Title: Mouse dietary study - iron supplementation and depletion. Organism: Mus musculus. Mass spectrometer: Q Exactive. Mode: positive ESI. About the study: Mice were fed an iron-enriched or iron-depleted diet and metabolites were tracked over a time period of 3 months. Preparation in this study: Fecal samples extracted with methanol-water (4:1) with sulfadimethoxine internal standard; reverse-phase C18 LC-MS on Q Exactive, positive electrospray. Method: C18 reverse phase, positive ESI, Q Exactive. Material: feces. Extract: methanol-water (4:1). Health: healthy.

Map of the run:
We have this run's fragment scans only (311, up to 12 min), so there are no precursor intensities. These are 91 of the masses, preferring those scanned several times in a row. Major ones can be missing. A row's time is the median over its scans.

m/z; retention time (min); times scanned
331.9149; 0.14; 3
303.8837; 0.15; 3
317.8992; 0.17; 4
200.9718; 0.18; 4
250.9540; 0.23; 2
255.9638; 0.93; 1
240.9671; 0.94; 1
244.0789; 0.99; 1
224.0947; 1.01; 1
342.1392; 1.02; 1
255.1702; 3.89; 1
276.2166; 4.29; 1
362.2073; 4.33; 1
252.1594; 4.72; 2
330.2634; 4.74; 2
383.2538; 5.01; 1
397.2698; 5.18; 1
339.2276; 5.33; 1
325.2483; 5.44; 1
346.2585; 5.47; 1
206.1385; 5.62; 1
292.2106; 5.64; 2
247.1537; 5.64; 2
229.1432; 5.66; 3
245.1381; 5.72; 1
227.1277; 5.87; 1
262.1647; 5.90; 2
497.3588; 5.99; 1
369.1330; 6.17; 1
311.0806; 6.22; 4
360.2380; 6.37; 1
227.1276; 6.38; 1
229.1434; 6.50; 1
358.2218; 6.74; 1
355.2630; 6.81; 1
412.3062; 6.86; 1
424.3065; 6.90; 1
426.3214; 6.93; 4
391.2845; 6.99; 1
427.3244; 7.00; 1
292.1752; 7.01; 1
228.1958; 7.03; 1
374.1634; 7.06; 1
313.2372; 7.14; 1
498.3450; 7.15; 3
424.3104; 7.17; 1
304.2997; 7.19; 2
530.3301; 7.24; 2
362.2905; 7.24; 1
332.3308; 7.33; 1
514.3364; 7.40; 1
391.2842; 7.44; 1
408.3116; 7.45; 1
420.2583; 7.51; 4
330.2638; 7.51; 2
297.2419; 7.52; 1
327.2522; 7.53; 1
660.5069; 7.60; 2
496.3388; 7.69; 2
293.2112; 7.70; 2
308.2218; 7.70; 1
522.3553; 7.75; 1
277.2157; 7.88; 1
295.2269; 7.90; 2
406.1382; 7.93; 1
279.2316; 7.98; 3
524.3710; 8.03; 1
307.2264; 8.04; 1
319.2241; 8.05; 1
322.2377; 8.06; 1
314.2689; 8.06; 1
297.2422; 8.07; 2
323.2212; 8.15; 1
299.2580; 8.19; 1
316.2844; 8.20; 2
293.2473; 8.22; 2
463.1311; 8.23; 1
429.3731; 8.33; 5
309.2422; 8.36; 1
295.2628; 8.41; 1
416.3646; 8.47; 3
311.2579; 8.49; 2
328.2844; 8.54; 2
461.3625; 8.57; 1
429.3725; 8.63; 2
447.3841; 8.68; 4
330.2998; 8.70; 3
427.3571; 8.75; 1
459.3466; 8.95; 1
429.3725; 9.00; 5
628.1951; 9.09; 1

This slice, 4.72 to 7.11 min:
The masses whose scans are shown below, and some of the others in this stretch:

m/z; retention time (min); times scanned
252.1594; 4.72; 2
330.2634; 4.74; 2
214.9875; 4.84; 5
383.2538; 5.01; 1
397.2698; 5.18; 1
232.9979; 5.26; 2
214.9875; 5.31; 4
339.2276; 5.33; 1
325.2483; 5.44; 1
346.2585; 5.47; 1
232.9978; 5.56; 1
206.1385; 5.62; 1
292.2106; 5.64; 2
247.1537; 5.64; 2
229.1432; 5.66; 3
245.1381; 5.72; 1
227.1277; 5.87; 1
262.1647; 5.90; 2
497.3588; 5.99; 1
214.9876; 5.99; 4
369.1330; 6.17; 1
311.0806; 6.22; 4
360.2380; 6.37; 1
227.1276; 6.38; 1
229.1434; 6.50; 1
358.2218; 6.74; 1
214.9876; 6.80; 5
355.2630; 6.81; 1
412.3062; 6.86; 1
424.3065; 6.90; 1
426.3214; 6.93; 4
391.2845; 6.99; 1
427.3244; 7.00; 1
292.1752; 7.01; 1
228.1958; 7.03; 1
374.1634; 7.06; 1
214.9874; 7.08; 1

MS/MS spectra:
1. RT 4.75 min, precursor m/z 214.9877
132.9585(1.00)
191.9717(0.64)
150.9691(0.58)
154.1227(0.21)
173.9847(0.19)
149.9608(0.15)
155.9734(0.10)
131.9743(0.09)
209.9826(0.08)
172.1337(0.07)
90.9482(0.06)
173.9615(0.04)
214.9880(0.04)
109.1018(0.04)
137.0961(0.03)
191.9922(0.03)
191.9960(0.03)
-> Reads as inorganic or metal-containing ion.

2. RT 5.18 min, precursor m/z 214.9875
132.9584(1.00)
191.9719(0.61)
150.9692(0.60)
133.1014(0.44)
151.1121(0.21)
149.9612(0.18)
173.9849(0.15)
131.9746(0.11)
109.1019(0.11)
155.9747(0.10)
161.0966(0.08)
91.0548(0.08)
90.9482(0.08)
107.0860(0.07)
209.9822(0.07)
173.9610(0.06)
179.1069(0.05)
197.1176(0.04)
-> Reads as inorganic or metal-containing ion.

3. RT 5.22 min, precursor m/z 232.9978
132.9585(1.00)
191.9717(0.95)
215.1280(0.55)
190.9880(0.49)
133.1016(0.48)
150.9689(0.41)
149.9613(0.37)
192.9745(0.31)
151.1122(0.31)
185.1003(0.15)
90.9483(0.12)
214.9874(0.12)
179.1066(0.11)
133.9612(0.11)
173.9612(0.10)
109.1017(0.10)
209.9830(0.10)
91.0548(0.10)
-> Reads as inorganic or metal-containing ion.

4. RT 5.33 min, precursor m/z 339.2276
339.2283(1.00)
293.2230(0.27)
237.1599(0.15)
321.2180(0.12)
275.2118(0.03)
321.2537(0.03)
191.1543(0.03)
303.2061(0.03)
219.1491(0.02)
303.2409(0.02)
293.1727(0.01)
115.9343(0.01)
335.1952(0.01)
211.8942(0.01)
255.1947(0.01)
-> Likely formula C18H30N2O4 ([M+H]+, ion C18H31N2O4+).
Peaks: 191.1543 = C12H19N2+ (C6H12O4 lost); 219.1491 = C13H19N2O+ (C5H12O3 lost); 237.1599 = C13H21N2O2+ (C5H10O2 lost); 275.2118 = C17H27N2O+ (CH2O2 + H2O lost); 293.2230 = C17H29N2O2+ (CH2O2 lost); 321.2180 = C18H29N2O3+ (H2O lost); 339.2283 = precursor

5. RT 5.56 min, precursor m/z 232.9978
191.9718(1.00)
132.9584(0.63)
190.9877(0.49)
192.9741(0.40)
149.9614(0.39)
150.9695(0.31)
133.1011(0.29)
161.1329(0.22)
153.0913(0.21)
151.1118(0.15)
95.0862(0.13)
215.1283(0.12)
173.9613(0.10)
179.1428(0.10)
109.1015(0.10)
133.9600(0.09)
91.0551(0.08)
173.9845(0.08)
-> Reads as inorganic or metal-containing ion.

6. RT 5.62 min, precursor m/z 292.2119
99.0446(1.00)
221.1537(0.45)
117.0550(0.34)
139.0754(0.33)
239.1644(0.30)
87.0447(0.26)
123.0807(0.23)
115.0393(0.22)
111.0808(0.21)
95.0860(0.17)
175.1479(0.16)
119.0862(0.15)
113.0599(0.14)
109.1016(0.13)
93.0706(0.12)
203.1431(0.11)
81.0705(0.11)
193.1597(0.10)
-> Tentatively the lipid FA 14:1;O3 (C14H26O5, [M+NH4]+).
Peaks: 81.0705 = C6H9+; 87.0447 = C4H7O2+; 93.0706 = C7H9+; 95.0860 = C7H11+; 99.0446 = C5H7O2+; 109.1016 = C8H13+; 111.0808 = C7H11O+; 113.0599 = C6H9O2+; 115.0393 = C5H7O3+; 117.0550 = C5H9O3+ (C9H21NO2 lost); 119.0862 = C9H11+; 123.0807 = C8H11O+; 139.0754 = C8H11O2+; 175.1479 = C13H19+; 193.1597 = C13H21O+; 203.1431 = C14H19O+; 221.1537 = C14H21O2+; 239.1644 = C14H23O3+ (2 H2O + NH3 lost)

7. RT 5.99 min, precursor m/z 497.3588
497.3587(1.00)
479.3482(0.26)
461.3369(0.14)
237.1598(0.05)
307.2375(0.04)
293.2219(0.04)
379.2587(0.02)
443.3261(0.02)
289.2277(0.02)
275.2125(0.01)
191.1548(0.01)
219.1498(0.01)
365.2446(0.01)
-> Likely formula C27H48N2O6 ([M+H]+, ion C27H49N2O6+).
Peaks: 191.1548 = C12H19N2+; 237.1598 = C13H21N2O2+; 275.2125 = C17H27N2O+; 289.2277 = C18H29N2O+; 479.3482 = C27H47N2O5+ (H2O lost); 497.3587 = precursor

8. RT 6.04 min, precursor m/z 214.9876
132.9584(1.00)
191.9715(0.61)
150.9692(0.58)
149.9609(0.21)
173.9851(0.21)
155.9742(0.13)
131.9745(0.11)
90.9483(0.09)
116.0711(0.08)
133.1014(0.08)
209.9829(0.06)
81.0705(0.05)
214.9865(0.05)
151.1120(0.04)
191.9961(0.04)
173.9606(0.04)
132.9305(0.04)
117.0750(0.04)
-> Reads as inorganic or metal-containing ion.

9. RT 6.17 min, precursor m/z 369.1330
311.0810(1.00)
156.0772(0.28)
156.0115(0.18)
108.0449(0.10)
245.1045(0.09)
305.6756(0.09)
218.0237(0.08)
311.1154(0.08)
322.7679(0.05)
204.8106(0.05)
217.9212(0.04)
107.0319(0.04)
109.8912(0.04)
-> Fragments with one fitting formula: 156.0772 C6H10N3O2+, 108.0449 C6H6NO+.

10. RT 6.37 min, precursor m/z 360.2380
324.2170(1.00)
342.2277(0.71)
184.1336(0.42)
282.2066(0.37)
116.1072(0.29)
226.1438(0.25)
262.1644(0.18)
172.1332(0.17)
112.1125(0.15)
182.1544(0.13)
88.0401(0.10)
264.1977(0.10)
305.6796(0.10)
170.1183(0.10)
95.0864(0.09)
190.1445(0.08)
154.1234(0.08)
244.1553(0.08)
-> Likely formula C18H33NO6 ([M+H]+, ion C18H34NO6+). A better scan would help confirm this.
Peaks: 88.0401 = C3H6NO2+; 95.0864 = C7H11+; 112.1125 = C7H14N+; 116.1072 = C6H14NO+; 154.1234 = C9H16NO+; 170.1183 = C9H16NO2+ (C9H18O4 lost); 172.1332 = C9H18NO2+ (C9H16O4 lost); 182.1544 = C11H20NO+ (C7H14O5 lost); 184.1336 = C10H18NO2+ (C8H16O4 lost); 190.1445 = C9H20NO3+ (C9H14O3 lost); 226.1438 = C12H20NO3+ (C6H14O3 lost); 244.1553 = C12H22NO4+ (C6H12O2 lost); 282.2066 = C16H28NO3+ (C2H6O3 lost); 324.2170 = C18H30NO4+ (2 H2O lost); 342.2277 = C18H32NO5+ (H2O lost)

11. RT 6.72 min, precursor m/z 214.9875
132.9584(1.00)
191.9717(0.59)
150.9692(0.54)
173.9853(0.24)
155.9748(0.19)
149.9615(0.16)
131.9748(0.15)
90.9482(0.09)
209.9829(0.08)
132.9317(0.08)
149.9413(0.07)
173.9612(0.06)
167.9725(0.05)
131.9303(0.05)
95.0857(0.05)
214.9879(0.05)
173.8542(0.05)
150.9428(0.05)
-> Reads as inorganic or metal-containing ion.

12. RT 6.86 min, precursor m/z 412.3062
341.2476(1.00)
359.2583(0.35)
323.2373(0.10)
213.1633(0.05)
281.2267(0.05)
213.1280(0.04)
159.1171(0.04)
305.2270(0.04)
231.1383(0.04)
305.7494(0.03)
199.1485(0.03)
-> Tentatively Norcholic acid, CC(CC(=O)O)C1CCC2C3C(O)CC4CC(O)CCC4(C)C3CC(O)C12C (C23H38O5, [M+NH4]+). Likely class: Steroids and steroid derivatives.
Peaks: 213.1280 = C15H17O+; 281.2267 = C21H29+; 323.2373 = C23H31O+; 341.2476 = C23H33O2+; 359.2583 = C23H35O3+ (2 H2O + NH3 lost)
Candidates for C23H38O5 [M+NH4]+, with the chance of each: Norcholic acid, CC(CC(=O)O)C1CCC2C3C(O)CC4CC(O)CCC4(C)C3CC(O)C12C (53%); CC(CCC(=O)O)C1CCC2C1C(O)CC1C2C(O)CC2CC(O)CCC21C (8%); CC(CCC(=O)O)C1CCC2C3C(O)CC4CC(O)CCC4C3CC(O)C12C (5%); Noravicholic acid, CC(CC(=O)O)C1C(O)CC2C3C(O)CC4CC(O)CCC4(C)C3CCC21C (4%); CC(CCC(=O)O)C1C(O)CC2C1CCC1C2C(O)CC2CC(O)CCC21C (4%); not listed (26%)

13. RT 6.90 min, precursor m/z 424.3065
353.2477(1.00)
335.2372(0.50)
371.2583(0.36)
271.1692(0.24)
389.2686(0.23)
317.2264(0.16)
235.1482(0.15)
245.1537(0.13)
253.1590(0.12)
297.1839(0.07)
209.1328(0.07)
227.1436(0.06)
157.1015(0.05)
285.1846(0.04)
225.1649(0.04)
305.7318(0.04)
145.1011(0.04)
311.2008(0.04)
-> Tentatively 7-Ketodeoxycholic acid, CC(CCC(=O)O)C1CCC2C3C(=O)CC4CC(O)CCC4(C)C3CC(O)C12C (C24H38O5, [M+NH4]+). Likely class: Steroids and steroid derivatives.
Peaks: 157.1015 = C12H13+; 209.1328 = C16H17+; 225.1649 = C17H21+; 227.1436 = C16H19O+; 335.2372 = C24H31O+; 353.2477 = C24H33O2+; 371.2583 = C24H35O3+ (2 H2O + NH3 lost); 389.2686 = C24H37O4+ (H2O + NH3 lost)
Candidates for C24H38O5 [M+NH4]+, with the chance of each: 7-Ketodeoxycholic acid, CC(CCC(=O)O)C1CCC2C3C(=O)CC4CC(O)CCC4(C)C3CC(O)C12C (66%); not listed (34%)

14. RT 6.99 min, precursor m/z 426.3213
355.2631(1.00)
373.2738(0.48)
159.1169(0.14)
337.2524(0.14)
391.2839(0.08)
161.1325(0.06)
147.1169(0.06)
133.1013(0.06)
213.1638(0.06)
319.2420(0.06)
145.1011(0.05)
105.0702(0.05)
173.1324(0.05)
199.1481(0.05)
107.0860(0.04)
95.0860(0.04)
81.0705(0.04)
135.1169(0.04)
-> [M+NH4]+ of C24H40O5, probably Muricholic acid, CC(CCC(=O)O)C1CCC2C3C(O)C(O)C4CC(O)CCC4(C)C3CCC12C. Likely class: Steroids and steroid derivatives.
Peaks: 105.0702 = C8H9+; 107.0860 = C8H11+; 133.1013 = C10H13+; 145.1011 = C11H13+; 147.1169 = C11H15+; 159.1169 = C12H15+; 161.1325 = C12H17+; 173.1324 = C13H17+; 199.1481 = C15H19+; 213.1638 = C16H21+; 355.2631 = C24H35O2+; 373.2738 = C24H37O3+ (2 H2O + NH3 lost)
Candidates for C24H40O5 [M+NH4]+, with the chance of each: Muricholic acid, CC(CCC(=O)O)C1CCC2C3C(O)C(O)C4CC(O)CCC4(C)C3CCC12C (73%); CC(CCC(=O)O)C1CCC2C3C(O)CC4CC(O)CCC4(C)C3C(O)CC12C (5%); not listed (22%)

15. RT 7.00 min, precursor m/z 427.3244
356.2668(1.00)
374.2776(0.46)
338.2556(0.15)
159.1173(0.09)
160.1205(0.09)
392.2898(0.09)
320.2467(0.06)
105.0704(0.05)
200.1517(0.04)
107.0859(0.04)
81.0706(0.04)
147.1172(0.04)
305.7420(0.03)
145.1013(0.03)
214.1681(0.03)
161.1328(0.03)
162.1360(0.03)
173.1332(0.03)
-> Ion formula C24H44NO5+; adduct and structure open. What was isolated is the M+1 isotope of that ion.

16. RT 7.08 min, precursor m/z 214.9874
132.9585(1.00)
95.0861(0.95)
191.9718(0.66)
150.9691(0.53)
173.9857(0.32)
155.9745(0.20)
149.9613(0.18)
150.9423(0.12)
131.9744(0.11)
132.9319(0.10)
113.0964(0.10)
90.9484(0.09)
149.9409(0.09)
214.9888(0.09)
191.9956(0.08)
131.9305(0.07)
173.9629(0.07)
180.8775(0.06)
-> Reads as inorganic or metal-containing ion.

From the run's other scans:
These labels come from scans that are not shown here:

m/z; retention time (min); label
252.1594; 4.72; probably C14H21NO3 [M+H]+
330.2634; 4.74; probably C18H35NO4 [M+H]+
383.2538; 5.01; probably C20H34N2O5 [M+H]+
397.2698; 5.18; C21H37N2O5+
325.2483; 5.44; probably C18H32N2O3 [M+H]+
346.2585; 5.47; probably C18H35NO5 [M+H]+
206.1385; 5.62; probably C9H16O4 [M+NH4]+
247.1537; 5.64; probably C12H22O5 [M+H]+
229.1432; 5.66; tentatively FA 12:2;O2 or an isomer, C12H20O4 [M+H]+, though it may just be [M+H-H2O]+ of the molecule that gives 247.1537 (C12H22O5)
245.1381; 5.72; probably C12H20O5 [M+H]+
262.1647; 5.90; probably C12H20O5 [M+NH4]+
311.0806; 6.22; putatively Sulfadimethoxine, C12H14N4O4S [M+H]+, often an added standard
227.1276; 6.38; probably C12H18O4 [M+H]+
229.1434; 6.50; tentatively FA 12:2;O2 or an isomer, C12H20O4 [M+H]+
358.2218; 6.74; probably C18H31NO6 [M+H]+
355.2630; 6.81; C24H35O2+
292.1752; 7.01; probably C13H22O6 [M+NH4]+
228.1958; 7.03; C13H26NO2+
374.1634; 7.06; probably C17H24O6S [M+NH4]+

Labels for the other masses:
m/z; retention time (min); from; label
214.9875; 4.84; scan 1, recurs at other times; probably an inorganic or metal-containing ion (perhaps background, or a peak's tail)
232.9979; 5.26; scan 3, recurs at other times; probably an inorganic or metal-containing ion (perhaps background, or a peak's tail)
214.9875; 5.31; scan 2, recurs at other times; probably an inorganic or metal-containing ion (perhaps background, or a peak's tail)
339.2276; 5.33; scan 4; probably C18H30N2O4 [M+H]+
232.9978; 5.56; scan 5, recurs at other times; probably an inorganic or metal-containing ion (perhaps background, or a peak's tail)
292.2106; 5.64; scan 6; tentatively FA 14:1;O3, C14H26O5 [M+NH4]+
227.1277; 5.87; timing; probably [M+H-H2O]+ of the molecule that gives 262.1647 (C12H20O5)
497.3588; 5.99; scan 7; probably C27H48N2O6 [M+H]+
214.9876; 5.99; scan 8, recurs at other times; probably an inorganic or metal-containing ion (perhaps background, or a peak's tail)
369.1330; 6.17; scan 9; not assigned
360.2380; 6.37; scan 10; probably C18H33NO6 [M+H]+
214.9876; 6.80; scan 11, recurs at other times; probably an inorganic or metal-containing ion (perhaps background, or a peak's tail)
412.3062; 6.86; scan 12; tentatively Norcholic acid, C23H38O5 [M+NH4]+
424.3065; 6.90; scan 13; tentatively 7-Ketodeoxycholic acid, C24H38O5 [M+NH4]+
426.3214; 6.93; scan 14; likely Muricholic acid, C24H40O5 [M+NH4]+
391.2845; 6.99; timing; probably [M+H-H2O]+ of the molecule that gives 426.3214 (likely Muricholic acid)
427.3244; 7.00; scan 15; perhaps an isotope peak of C24H44NO5+
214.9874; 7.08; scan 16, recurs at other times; probably an inorganic or metal-containing ion (perhaps background, or a peak's tail)

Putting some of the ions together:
- At 5.90 min, 2 masses probably come from one molecule, C12H20O5: 262.1647 [M+NH4]+ and 227.1277 [M+H-H2O]+.
- At 6.93 min, 2 masses probably come from one molecule, likely Muricholic acid (C24H40O5): 426.3214 [M+NH4]+ and 391.2845 [M+H-H2O]+.